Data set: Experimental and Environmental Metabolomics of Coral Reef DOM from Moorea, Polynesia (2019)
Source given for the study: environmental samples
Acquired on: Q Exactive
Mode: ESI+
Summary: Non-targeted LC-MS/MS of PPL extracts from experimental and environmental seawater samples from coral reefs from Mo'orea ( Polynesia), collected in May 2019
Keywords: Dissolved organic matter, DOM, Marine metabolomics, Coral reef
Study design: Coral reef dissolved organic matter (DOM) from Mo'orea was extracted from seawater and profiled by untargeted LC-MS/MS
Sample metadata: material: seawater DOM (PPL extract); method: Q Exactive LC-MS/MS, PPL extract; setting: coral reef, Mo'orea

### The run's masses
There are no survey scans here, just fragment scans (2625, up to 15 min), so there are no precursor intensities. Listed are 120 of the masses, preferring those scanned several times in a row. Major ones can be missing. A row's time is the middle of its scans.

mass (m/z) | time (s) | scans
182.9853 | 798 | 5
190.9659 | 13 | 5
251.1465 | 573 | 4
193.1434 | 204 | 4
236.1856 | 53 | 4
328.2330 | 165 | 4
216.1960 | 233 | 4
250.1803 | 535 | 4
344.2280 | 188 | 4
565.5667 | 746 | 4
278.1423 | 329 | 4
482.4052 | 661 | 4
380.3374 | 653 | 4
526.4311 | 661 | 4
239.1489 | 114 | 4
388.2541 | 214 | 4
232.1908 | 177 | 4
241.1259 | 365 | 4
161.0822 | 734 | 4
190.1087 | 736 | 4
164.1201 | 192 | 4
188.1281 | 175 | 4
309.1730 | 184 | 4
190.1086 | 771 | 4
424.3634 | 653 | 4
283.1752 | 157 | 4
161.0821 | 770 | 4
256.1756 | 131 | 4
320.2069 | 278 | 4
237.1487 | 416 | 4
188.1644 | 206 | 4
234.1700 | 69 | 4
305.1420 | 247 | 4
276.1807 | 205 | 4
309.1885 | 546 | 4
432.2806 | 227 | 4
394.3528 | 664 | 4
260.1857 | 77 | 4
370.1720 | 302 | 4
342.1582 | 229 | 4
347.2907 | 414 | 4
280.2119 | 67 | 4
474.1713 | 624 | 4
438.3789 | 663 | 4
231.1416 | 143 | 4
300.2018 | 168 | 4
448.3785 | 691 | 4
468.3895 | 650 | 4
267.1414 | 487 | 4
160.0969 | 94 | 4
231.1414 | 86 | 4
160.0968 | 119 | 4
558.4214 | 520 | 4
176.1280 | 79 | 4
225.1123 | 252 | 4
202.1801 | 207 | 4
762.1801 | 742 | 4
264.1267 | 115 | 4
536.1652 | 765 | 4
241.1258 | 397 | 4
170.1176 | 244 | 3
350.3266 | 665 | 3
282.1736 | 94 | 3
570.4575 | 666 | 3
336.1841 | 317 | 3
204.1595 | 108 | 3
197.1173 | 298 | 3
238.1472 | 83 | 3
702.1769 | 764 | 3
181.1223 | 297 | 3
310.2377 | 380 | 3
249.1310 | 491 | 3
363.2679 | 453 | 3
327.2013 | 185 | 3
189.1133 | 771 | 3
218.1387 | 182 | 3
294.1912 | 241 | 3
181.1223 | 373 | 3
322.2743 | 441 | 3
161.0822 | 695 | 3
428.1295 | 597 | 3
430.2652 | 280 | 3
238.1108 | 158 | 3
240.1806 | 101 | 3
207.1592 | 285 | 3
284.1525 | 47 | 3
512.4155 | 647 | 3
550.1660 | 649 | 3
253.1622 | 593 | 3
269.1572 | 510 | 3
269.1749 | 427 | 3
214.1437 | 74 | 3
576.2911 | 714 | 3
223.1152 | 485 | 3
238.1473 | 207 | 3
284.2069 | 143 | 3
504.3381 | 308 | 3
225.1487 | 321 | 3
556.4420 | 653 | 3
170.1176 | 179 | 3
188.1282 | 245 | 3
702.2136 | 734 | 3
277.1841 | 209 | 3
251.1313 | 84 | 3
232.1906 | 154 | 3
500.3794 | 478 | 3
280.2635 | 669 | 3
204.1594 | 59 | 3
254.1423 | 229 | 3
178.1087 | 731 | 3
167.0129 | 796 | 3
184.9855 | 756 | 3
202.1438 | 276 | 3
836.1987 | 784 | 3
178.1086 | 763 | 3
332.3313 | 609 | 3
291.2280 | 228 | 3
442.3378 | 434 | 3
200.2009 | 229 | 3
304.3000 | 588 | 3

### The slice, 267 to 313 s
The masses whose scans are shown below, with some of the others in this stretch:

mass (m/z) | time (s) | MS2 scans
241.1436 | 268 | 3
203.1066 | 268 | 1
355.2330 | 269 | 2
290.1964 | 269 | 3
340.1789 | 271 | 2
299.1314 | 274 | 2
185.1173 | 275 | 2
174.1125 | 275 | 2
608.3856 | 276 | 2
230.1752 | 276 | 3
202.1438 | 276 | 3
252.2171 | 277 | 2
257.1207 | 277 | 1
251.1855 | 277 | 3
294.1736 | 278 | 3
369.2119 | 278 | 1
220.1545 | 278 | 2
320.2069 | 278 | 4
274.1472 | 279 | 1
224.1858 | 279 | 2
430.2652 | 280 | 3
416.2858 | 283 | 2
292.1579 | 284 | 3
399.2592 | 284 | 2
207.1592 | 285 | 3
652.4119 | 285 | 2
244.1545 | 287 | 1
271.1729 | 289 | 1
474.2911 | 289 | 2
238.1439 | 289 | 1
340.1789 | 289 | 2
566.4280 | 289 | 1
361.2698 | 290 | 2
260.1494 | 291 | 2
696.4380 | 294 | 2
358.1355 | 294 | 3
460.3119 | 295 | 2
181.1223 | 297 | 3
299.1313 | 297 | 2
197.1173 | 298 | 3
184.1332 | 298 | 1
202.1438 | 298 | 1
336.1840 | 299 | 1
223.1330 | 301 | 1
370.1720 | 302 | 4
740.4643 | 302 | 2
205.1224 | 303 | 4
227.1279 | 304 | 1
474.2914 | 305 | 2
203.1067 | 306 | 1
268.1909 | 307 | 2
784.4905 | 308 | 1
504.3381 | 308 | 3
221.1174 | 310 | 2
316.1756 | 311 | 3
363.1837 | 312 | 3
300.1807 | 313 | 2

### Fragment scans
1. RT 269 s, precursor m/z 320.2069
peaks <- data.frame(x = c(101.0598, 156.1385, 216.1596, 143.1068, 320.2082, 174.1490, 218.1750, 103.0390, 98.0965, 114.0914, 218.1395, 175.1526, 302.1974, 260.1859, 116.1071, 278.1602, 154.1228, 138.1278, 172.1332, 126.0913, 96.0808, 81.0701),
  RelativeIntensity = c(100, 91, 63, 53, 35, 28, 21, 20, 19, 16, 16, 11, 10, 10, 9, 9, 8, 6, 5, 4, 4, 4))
Composition C15H30NO6+; not identified further. Confidence 0.99. Class: Carboxylic acids and derivatives.
Peak assignments: 96.0808: C6H10N+ | 98.0965: C6H12N+ | 101.0598: C5H9O2+ | 103.0390: C4H7O3+ | 114.0914: C6H12NO+ | 116.1071: C6H14NO+ | 126.0913: C7H12NO+ | 138.1278: C9H16N+ | 143.1068: C8H15O2+ | 154.1228: C9H16NO+ | 156.1385: C9H18NO+ | 172.1332: C9H18NO2+ | 174.1490: C9H20NO2+ | 216.1596: C11H22NO3+ | 218.1395: C10H20NO4+ | 218.1750: C11H24NO3+ | 260.1859: C13H26NO4+ (C2H4O2 lost) | 278.1602: C12H24NO6+ (C3H6 lost) | 320.2082: precursor

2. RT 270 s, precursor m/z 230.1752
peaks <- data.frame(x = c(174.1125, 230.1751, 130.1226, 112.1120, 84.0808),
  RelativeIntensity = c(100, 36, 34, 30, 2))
Likely Icaridin, CCC(C)OC(=O)N1CCCCC1CCO (C12H23NO3, [M+H]+). Confidence 0.81.
Peak assignments: 112.1120: C7H14N+ | 130.1226: C7H16NO+ (piece *N1CCCCC1CCO) | 174.1125: C8H16NO3+ (piece *OC(=O)N1CCCCC1CCO) | 230.1751: precursor
Ranked candidates for C12H23NO3 [M+H]+: Icaridin, CCC(C)OC(=O)N1CCCCC1CCO: 0.81 | other: 0.19

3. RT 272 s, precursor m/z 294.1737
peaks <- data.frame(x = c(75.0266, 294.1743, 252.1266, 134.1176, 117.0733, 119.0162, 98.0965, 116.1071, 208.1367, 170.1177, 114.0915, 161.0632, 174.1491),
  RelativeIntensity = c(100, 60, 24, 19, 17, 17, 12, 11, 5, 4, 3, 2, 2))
Ion formula probably C13H28NO4S+. Confidence 0.75.
Peak assignments: 75.0266: C3H7S+ | 98.0965: C6H12N+ | 116.1071: C6H14NO+ | 117.0733: C6H13S+ | 119.0162: C4H7O2S+ | 134.1176: C6H16NO2+ | 208.1367: C9H22NO2S+ (C4H6O2 lost) | 252.1266: C10H22NO4S+ (C3H6 lost) | 294.1743: precursor

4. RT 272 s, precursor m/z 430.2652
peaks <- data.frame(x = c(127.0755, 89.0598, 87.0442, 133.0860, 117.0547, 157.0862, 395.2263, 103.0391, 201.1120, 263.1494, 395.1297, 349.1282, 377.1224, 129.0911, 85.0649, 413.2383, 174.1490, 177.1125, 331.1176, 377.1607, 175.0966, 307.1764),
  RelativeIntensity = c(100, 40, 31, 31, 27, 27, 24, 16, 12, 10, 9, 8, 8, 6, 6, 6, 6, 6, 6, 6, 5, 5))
C18H40NO10+; most likely C18H36O10 as [M+NH4]+. No structure assigned. Confidence 0.96.
Peak assignments: 85.0649: C5H9O+ | 87.0442: C4H7O2+ | 89.0598: C4H9O2+ | 103.0391: C4H7O3+ | 117.0547: C5H9O3+ | 127.0755: C7H11O2+ | 129.0911: C7H13O2+ | 133.0860: C6H13O3+ | 157.0862: C8H13O3+ | 174.1490: C9H20NO2+ | 175.0966: C8H15O4+ | 177.1125: C8H17O4+ | 201.1120: C10H17O4+ | 413.2383: C18H37O10+ (NH3 lost)

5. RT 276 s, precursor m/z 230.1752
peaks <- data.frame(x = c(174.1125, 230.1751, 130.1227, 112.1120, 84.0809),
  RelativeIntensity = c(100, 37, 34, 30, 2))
Likely Icaridin, CCC(C)OC(=O)N1CCCCC1CCO (C12H23NO3, [M+H]+). Confidence 0.81. Class: Piperidines.
Peak assignments: 112.1120: C7H14N+ | 130.1227: C7H16NO+ (piece *N1CCCCC1CCO) | 174.1125: C8H16NO3+ (piece *OC(=O)N1CCCCC1CCO) | 230.1751: precursor
Ranked candidates for C12H23NO3 [M+H]+: Icaridin, CCC(C)OC(=O)N1CCCCC1CCO: 0.81 | other: 0.19

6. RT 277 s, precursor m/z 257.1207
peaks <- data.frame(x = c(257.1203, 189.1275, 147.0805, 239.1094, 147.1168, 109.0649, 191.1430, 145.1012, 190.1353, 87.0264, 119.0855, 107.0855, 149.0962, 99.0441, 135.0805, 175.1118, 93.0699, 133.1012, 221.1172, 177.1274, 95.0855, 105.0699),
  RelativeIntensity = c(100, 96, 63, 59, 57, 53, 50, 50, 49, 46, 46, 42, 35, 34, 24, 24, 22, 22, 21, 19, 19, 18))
C13H21O3S+; most likely C13H20O3S as [M+H]+. No structure assigned. Confidence 0.86.
Peak assignments: 87.0264: C4H7S+ | 93.0699: C7H9+ | 95.0855: C7H11+ | 99.0441: C5H7O2+ | 105.0699: C8H9+ | 107.0855: C8H11+ | 109.0649: C7H9O+ | 119.0855: C9H11+ | 133.1012: C10H13+ | 135.0805: C9H11O+ | 145.1012: C11H13+ | 147.0805: C10H11O+ | 147.1168: C11H15+ | 149.0962: C10H13O+ | 175.1118: C12H15O+ | 177.1274: C12H17O+ (CH4O2S lost) | 189.1275: C13H17O+ | 190.1353: C13H18O+• | 191.1430: C13H19O+ (H2O2S lost) | 221.1172: C13H17O3+ | 239.1094: C13H19O2S+ (H2O lost) | 257.1203: precursor

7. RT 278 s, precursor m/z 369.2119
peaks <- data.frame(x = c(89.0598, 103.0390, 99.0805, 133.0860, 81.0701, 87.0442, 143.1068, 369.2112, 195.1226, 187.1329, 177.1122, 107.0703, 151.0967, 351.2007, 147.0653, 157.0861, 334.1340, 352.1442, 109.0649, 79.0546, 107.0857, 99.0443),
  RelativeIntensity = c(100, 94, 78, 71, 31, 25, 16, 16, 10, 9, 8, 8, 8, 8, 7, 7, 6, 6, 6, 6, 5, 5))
C16H33O9+; most likely C16H32O9 as [M+H]+. No structure assigned. Confidence 0.98.
Peak assignments: 79.0546: C6H7+ | 81.0701: C6H9+ | 87.0442: C4H7O2+ | 89.0598: C4H9O2+ | 99.0443: C5H7O2+ | 99.0805: C6H11O+ | 103.0390: C4H7O3+ | 107.0703: C4H11O3+ | 107.0857: C8H11+ | 109.0649: C7H9O+ | 133.0860: C6H13O3+ | 143.1068: C8H15O2+ | 147.0653: C6H11O4+ | 151.0967: C6H15O4+ | 157.0861: C8H13O3+ | 177.1122: C8H17O4+ | 187.1329: C10H19O3+ | 195.1226: C8H19O5+ | 351.2007: C16H31O8+ (H2O lost) | 369.2112: precursor

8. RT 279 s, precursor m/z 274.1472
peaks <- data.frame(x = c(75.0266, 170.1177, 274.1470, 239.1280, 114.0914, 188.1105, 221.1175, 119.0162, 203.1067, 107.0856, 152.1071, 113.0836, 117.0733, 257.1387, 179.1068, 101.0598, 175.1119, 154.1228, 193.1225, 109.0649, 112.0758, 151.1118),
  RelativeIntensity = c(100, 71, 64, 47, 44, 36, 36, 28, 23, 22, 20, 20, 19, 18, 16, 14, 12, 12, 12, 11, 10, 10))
Ion formula probably C13H24NO3S+. This ion alone may not settle the call. Confidence 0.81.
Peak assignments: 75.0266: C3H7S+ | 101.0598: C5H9O2+ | 107.0856: C8H11+ | 109.0649: C7H9O+ | 112.0758: C6H10NO+ | 114.0914: C6H12NO+ | 117.0733: C6H13S+ | 119.0162: C4H7O2S+ | 151.1118: C10H15O+ | 152.1071: C9H14NO+ | 154.1228: C9H16NO+ | 170.1177: C9H16NO2+ | 175.1119: C12H15O+ | 179.1068: C11H15O2+ | 188.1105: C9H18NOS+ (C4H6O2 lost) | 193.1225: C12H17O2+ | 274.1470: precursor

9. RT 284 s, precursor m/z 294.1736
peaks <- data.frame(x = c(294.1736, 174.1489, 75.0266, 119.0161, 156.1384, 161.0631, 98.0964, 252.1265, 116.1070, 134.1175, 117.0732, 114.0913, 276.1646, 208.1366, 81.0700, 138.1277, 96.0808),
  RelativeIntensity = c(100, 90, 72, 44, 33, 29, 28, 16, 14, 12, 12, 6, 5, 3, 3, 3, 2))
Ion formula probably C13H28NO4S+. Confidence 0.75.
Peak assignments: 75.0266: C3H7S+ | 98.0964: C6H12N+ | 114.0913: C6H12NO+ | 116.1070: C6H14NO+ | 117.0732: C6H13S+ | 119.0161: C4H7O2S+ | 134.1175: C6H16NO2+ | 156.1384: C9H18NO+ | 161.0631: C7H13O2S+ | 174.1489: C9H20NO2+ | 252.1265: C10H22NO4S+ (C3H6 lost) | 294.1736: precursor

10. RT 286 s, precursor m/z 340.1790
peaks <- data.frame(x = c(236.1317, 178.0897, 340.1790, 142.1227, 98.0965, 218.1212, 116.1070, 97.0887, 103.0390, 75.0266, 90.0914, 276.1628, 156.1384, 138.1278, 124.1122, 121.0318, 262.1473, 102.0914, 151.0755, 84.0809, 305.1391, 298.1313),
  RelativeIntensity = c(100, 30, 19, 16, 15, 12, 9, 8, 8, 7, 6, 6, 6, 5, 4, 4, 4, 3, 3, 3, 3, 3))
Ion formula probably C14H30NO6S+. This ion alone may not settle the call. Confidence 0.81.
Peak assignments: 75.0266: C3H7S+ | 90.0914: C4H12NO+ | 98.0965: C6H12N+ | 103.0390: C4H7O3+ | 116.1070: C6H14NO+ | 121.0318: C4H9O2S+ | 124.1122: C8H14N+ | 138.1278: C9H16N+ | 142.1227: C8H16NO+ | 156.1384: C9H18NO+ | 178.0897: C7H16NO2S+ | 218.1212: C10H20NO2S+ | 236.1317: C10H22NO3S+ | 276.1628: C13H26NO3S+ (CH2O2 + H2O lost) | 340.1790: precursor

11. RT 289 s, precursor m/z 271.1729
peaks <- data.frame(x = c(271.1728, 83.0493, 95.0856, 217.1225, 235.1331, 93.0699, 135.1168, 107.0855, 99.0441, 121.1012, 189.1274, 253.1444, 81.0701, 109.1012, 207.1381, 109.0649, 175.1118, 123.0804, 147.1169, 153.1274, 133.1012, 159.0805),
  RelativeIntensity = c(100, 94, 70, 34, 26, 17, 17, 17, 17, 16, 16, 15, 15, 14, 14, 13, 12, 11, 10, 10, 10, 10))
Fragments with one fitting formula: 153.1274 C10H17O+, 135.1168 C10H15+, 123.0804 C8H11O+, 121.1012 C9H13+, 109.1012 C8H13+, 109.0649 C7H9O+, 107.0855 C8H11+, 99.0441 C5H7O2+, 95.0856 C7H11+, 93.0699 C7H9+, 83.0493 C5H7O+, 81.0701 C6H9+.

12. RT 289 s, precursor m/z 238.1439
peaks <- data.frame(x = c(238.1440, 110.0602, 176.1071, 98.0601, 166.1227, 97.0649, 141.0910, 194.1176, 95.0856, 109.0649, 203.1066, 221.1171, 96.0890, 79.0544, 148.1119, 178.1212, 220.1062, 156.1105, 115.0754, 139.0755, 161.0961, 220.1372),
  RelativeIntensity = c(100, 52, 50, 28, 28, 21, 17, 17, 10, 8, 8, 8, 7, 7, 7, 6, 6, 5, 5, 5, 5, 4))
Composition C13H20NO3+; not identified further. Confidence 0.99.
Peak assignments: 79.0544: C6H7+ | 95.0856: C7H11+ | 97.0649: C6H9O+ | 98.0601: C5H8NO+ | 109.0649: C7H9O+ | 110.0602: C6H8NO+ | 115.0754: C6H11O2+ | 139.0755: C8H11O2+ (C5H9NO lost) | 141.0910: C8H13O2+ (C5H7NO lost) | 148.1119: C10H14N+ (C3H6O3 lost) | 161.0961: C11H13O+ (C2H7NO2 lost) | 166.1227: C10H16NO+ (C3H4O2 lost) | 176.1071: C11H14NO+ (C2H6O2 lost) | 194.1176: C11H16NO2+ (C2H4O lost) | 203.1066: C13H15O2+ (H2O + NH3 lost) | 221.1171: C13H17O3+ (NH3 lost) | 238.1440: precursor

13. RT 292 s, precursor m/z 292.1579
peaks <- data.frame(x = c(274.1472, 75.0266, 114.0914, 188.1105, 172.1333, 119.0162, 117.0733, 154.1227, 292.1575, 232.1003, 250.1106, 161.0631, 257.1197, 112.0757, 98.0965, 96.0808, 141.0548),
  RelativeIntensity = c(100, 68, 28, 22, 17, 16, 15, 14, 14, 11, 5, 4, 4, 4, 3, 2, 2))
Ion formula probably C13H26NO4S+. Confidence 0.84.
Peak assignments: 75.0266: C3H7S+ | 114.0914: C6H12NO+ | 117.0733: C6H13S+ | 119.0162: C4H7O2S+ | 154.1227: C9H16NO+ | 161.0631: C7H13O2S+ | 172.1333: C9H18NO2+ | 188.1105: C9H18NOS+ | 232.1003: C10H18NO3S+ (C3H8O lost) | 250.1106: C10H20NO4S+ (C3H6 lost) | 274.1472: C13H24NO3S+ (H2O lost) | 292.1575: precursor

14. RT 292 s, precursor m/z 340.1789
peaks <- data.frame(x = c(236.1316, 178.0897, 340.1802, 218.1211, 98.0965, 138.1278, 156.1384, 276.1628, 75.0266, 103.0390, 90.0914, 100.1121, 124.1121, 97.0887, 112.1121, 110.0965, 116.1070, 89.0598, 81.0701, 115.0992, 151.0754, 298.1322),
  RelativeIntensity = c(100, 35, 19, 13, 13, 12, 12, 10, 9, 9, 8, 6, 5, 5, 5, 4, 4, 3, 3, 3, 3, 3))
Ranked ion formulas (unconfirmed): C14H30NO6S+ 0.74. Top candidate: [M+H]+ of C14H29NO6S. Assuming C14H30NO6S+: fragment formulas: 276.1628 C13H26NO3S+, 236.1316 C10H22NO3S+, 218.1211 C10H20NO2S+, 178.0897 C7H16NO2S+, 156.1384 C9H18NO+, 138.1278 C9H16N+, 124.1121 C8H14N+, 112.1121 C7H14N+, 110.0965 C7H12N+, 103.0390 C4H7O3+, 100.1121 C6H14N+, 98.0965 C6H12N+, 90.0914 C4H12NO+, 75.0266 C3H7S+.

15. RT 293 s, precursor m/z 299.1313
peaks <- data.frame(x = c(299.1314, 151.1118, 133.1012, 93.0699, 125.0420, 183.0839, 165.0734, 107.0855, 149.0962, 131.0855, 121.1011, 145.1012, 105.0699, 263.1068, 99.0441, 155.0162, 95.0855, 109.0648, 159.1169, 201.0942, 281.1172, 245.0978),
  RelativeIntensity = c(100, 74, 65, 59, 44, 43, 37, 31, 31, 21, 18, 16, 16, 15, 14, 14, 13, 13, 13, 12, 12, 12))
Composition C15H23O4S+; not identified further. Confidence 0.97.
Peak assignments: 93.0699: C7H9+ | 95.0855: C7H11+ | 99.0441: C5H7O2+ | 105.0699: C8H9+ | 107.0855: C8H11+ | 109.0648: C7H9O+ | 121.1011: C9H13+ | 125.0420: C7H9S+ | 131.0855: C10H11+ | 133.1012: C10H13+ | 145.1012: C11H13+ | 149.0962: C10H13O+ | 151.1118: C10H15O+ | 155.0162: C7H7O2S+ | 159.1169: C12H15+ | 165.0734: C10H13S+ | 183.0839: C10H15OS+ | 201.0942: C10H17O2S+ (C5H6O2 lost) | 299.1314: precursor

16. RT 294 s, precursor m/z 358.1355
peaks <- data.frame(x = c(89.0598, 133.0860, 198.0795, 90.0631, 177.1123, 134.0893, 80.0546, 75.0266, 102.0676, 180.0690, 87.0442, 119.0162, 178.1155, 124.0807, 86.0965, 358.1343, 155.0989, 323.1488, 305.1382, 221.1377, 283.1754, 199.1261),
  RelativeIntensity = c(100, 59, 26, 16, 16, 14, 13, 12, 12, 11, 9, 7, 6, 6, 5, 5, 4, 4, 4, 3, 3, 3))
Fragments with one fitting formula: 133.0860 C6H13O3+, 89.0598 C4H9O2+, 87.0442 C4H7O2+.

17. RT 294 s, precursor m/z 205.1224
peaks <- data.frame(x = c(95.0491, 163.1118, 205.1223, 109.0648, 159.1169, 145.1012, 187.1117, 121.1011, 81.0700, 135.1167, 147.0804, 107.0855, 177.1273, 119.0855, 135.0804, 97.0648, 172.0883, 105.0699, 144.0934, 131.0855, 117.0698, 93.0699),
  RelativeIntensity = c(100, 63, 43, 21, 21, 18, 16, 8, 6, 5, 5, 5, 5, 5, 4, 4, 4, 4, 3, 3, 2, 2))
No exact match. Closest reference: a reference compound, C=CCc1cc(OC)c(O)cc1C ([M+H]+ 179.1067), shifted by +26.0157 (+C2H2). Ion C13H17O2+, neutral C13H16O2. Likely change: C2H2 more (two carbons and a double bond). Treat the relationship as a lead only.
Peak assignments: 81.0700: C6H9+ | 93.0699: C7H9+ | 95.0491: C6H7O+ | 105.0699: C8H9+ | 107.0855: C8H11+ (C5H6O2 lost) | 109.0648: C7H9O+ (C6H8O lost) | 117.0698: C9H9+ (C4H8O2 lost) | 119.0855: C9H11+ (C4H6O2 lost) | 121.1011: C9H13+ (C4H4O2 lost) | 131.0855: C10H11+ (C3H6O2 lost) | 135.0804: C9H11O+ (C4H6O lost) | 135.1167: C10H15+ (C3H2O2 lost) | 145.1012: C11H13+ (C2H4O2 lost) | 147.0804: C10H11O+ (C3H6O lost) | 159.1169: C12H15+ (CH2O2 lost) | 163.1118: C11H15O+ (C2H2O lost) | 177.1273: C12H17O+ (CO lost) | 187.1117: C13H15O+ (H2O lost) | 205.1223: precursor

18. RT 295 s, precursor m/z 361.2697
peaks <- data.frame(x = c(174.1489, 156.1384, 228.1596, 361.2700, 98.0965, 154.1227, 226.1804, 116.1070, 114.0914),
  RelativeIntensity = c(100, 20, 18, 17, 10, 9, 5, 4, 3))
C18H37N2O5+; most likely C18H36N2O5 as [M+H]+. No structure assigned. Confidence 0.80.
Peak assignments: 98.0965: C6H12N+ | 154.1227: C9H16NO+ | 156.1384: C9H18NO+ | 174.1489: C9H20NO2+ | 226.1804: C13H24NO2+ | 228.1596: C12H22NO3+ | 361.2700: precursor

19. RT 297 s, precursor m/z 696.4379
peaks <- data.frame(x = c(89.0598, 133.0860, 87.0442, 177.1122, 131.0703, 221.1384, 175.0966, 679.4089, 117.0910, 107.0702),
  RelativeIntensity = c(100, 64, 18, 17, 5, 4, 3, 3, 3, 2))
Likely HO-PEG15-OH, OCCOCCOCCOCCOCCOCCOCCOCCOCCOCCOCCOCCOCCOCCOCCO (C30H62O16, [M+NH4]+). Confidence 0.89. Class: Organooxygen compounds.
Peak assignments: 87.0442: C4H7O2+ | 89.0598: C4H9O2+ (piece *CCOCCO) | 131.0703: C6H11O3+ | 133.0860: C6H13O3+ (piece *CCOCCOCCO) | 177.1122: C8H17O4+ (piece *CCOCCOCCOCCO)
Ranked candidates for C30H62O16 [M+NH4]+: HO-PEG15-OH, OCCOCCOCCOCCOCCOCCOCCOCCOCCOCCOCCOCCOCCOCCOCCO: 0.89 | other: 0.11

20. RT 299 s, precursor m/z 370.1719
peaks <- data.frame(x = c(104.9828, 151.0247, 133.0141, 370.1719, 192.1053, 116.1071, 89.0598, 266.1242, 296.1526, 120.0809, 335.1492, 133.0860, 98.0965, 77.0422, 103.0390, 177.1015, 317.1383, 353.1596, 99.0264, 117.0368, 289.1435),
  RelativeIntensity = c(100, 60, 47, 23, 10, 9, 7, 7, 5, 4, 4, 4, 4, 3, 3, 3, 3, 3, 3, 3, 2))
Ranked ion formulas (unconfirmed): C15H32NO5S2+ 0.15. Fragments with one fitting formula: 116.1071 C6H14NO+, 89.0598 C4H9O2+.

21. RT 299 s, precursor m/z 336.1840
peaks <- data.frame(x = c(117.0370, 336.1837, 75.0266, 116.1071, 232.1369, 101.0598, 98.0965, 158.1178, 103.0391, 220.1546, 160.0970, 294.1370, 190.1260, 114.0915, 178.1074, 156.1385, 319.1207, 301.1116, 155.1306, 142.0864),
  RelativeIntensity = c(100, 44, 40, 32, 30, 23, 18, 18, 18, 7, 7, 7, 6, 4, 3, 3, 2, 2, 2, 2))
Ion formula probably C15H30NO5S+. Confidence 0.88.
Peak assignments: 75.0266: C3H7S+ | 98.0965: C6H12N+ | 101.0598: C5H9O2+ | 103.0391: C4H7O3+ | 116.1071: C6H14NO+ | 117.0370: C5H9OS+ | 158.1178: C8H16NO2+ | 160.0970: C7H14NO3+ | 190.1260: C9H20NOS+ | 220.1546: C10H22NO4+ | 232.1369: C11H22NO2S+ | 294.1370: C12H24NO5S+ (C3H6 lost) | 336.1837: precursor

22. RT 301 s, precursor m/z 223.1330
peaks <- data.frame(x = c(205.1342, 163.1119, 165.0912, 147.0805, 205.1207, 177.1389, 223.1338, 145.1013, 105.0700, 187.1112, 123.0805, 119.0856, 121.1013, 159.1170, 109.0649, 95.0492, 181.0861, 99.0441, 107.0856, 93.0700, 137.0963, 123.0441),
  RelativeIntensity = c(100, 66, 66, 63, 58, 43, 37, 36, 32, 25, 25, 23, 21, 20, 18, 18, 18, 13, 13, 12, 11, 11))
C13H19O3+; most likely C13H18O3 as [M+H]+. No structure assigned. Confidence 0.78.
Peak assignments: 93.0700: C7H9+ | 95.0492: C6H7O+ | 99.0441: C5H7O2+ | 105.0700: C8H9+ | 107.0856: C8H11+ | 109.0649: C7H9O+ | 119.0856: C9H11+ | 121.1013: C9H13+ | 123.0441: C7H7O2+ | 123.0805: C8H11O+ | 137.0963: C9H13O+ (C4H6O2 lost) | 145.1013: C11H13+ (C2H6O3 lost) | 147.0805: C10H11O+ (C3H8O2 lost) | 159.1170: C12H15+ (CH2O2 + H2O lost) | 163.1119: C11H15O+ (C2H4O2 lost) | 165.0912: C10H13O2+ (C3H6O lost) | 181.0861: C10H13O3+ (C3H6 lost) | 187.1112: C13H15O+ (2 H2O lost) | 223.1338: precursor

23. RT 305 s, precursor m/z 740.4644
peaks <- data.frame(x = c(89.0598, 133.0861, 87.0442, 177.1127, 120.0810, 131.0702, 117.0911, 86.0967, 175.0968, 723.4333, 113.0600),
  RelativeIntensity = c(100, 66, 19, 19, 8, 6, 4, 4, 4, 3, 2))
Likely HO-PEG16-OH, OCCOCCOCCOCCOCCOCCOCCOCCOCCOCCOCCOCCOCCOCCOCCOCCO (C32H66O17, [M+NH4]+). Confidence 0.82.
Peak assignments: 87.0442: C4H7O2+ | 89.0598: C4H9O2+ (piece *CCOCCO) | 117.0911: C6H13O2+ | 131.0702: C6H11O3+ | 133.0861: C6H13O3+ (piece *CCOCCOCCO) | 177.1127: C8H17O4+ (piece *CCOCCOCCOCCO)
Ranked candidates for C32H66O17 [M+NH4]+: HO-PEG16-OH, OCCOCCOCCOCCOCCOCCOCCOCCOCCOCCOCCOCCOCCOCCOCCOCCO: 0.82 | other: 0.18

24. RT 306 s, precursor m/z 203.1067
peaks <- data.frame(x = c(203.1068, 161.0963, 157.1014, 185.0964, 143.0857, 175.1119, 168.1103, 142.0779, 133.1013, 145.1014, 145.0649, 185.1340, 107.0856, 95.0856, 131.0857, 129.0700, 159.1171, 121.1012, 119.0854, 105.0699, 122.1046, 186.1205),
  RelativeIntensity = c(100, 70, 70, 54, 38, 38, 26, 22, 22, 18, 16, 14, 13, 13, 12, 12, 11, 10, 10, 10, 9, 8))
Composition C13H15O2+; not identified further. Confidence 1.00.
Peak assignments: 95.0856: C7H11+ | 105.0699: C8H9+ (C5H6O2 lost) | 107.0856: C8H11+ (C5H4O2 lost) | 119.0854: C9H11+ (C4H4O2 lost) | 121.1012: C9H13+ (C4H2O2 lost) | 129.0700: C10H9+ (C3H6O2 lost) | 131.0857: C10H11+ (C3H4O2 lost) | 133.1013: C10H13+ (C3H2O2 lost) | 142.0779: C11H10+• | 143.0857: C11H11+ (C2H4O2 lost) | 145.0649: C10H9O+ (C3H6O lost) | 145.1014: C11H13+ (C2H2O2 lost) | 157.1014: C12H13+ (CH2O2 lost) | 159.1171: C12H15+ (CO2 lost) | 161.0963: C11H13O+ (C2H2O lost) | 175.1119: C12H15O+ (CO lost) | 185.0964: C13H13O+ (H2O lost) | 203.1068: precursor

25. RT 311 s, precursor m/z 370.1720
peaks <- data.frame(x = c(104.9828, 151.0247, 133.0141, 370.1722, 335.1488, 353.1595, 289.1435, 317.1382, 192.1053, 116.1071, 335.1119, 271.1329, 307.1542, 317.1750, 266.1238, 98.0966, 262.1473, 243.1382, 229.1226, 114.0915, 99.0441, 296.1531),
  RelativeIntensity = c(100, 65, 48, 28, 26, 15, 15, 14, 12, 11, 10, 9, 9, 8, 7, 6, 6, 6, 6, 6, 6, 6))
Fragments with one fitting formula: 116.1071 C6H14NO+, 114.0915 C6H12NO+, 99.0441 C5H7O2+, 98.0966 C6H12N+.

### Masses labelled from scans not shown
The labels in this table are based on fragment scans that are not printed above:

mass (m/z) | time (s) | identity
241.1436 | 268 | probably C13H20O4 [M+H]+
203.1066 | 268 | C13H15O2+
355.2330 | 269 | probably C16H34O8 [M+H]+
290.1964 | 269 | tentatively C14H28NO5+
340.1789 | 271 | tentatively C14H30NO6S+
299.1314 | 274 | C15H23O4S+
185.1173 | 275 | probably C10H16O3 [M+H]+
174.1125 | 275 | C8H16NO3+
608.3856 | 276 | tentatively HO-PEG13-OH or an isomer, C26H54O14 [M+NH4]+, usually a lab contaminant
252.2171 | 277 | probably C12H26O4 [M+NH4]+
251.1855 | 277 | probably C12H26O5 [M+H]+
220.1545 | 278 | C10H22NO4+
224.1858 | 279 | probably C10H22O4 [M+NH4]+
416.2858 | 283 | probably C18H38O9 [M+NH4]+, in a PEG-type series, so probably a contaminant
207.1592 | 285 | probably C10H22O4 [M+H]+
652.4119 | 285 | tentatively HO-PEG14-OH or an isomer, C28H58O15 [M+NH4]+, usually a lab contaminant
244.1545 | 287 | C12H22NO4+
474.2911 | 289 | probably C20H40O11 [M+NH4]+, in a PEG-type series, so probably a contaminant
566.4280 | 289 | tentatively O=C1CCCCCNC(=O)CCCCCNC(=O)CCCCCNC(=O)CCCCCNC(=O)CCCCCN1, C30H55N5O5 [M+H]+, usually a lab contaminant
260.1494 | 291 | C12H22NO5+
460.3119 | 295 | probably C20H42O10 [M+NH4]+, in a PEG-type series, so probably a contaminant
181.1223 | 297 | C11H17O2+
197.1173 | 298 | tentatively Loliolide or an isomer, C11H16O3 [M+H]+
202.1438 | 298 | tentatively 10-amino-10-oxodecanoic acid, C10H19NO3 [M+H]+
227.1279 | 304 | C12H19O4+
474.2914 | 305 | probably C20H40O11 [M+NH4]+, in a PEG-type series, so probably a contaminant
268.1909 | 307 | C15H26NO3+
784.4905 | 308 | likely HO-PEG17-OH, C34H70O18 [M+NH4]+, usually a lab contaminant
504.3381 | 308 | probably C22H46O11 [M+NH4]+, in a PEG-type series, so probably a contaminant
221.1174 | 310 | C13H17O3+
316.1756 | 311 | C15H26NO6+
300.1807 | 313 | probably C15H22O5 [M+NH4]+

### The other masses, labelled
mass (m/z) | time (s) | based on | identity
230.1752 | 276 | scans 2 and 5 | likely Icaridin, C12H23NO3 [M+H]+
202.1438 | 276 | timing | probably [M+NH4]+ of the molecule that gives 185.1173 (C10H16O3)
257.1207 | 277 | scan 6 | probably C13H20O3S [M+H]+
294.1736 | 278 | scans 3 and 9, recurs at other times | tentatively C13H28NO4S+ (perhaps background, or a peak's tail)
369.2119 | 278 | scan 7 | probably C16H32O9 [M+H]+
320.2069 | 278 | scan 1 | C15H30NO6+
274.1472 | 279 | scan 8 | tentatively C13H24NO3S+
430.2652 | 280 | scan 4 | probably C18H36O10 [M+NH4]+, in a PEG-type series, so probably a contaminant
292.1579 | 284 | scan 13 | tentatively C13H26NO4S+
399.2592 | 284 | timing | probably [M+H]+ of the molecule that gives 416.2858 (C18H38O9), in a PEG-type series, so probably a contaminant
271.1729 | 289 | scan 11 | no label
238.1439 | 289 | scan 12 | C13H20NO3+
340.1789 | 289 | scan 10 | tentatively C14H30NO6S+
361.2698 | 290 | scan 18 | probably C18H36N2O5 [M+H]+
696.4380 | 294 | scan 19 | likely HO-PEG15-OH, C30H62O16 [M+NH4]+, usually a lab contaminant
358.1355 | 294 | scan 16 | no label
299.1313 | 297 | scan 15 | C15H23O4S+
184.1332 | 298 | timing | probably [M+H-H2O]+ of the molecule that gives 202.1438 (tentatively 10-amino-10-oxodecanoic acid)
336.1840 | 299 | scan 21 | tentatively C15H30NO5S+
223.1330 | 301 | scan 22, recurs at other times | probably C13H18O3 [M+H]+ (perhaps background, or a peak's tail)
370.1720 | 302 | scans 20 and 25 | no label
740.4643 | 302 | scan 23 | likely HO-PEG16-OH, C32H66O17 [M+NH4]+, usually a lab contaminant
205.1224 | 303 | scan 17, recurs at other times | probably C13H16O2 [M+H]+ (perhaps background, or a peak's tail)
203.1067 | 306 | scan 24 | C13H15O2+
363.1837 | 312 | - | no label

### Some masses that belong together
- At 275 s, 2 masses probably come from one molecule, C10H16O3: 185.1173 [M+H]+ and 202.1438 [M+NH4]+.
- At 283 s, 2 masses probably come from one molecule, C18H38O9, in a PEG-type series, so probably a contaminant: 416.2858 [M+NH4]+ and 399.2592 [M+H]+.
- At 298 s, 2 masses probably come from one molecule, tentatively 10-amino-10-oxodecanoic acid (C10H19NO3): 202.1438 [M+H]+ and 184.1332 [M+H-H2O]+.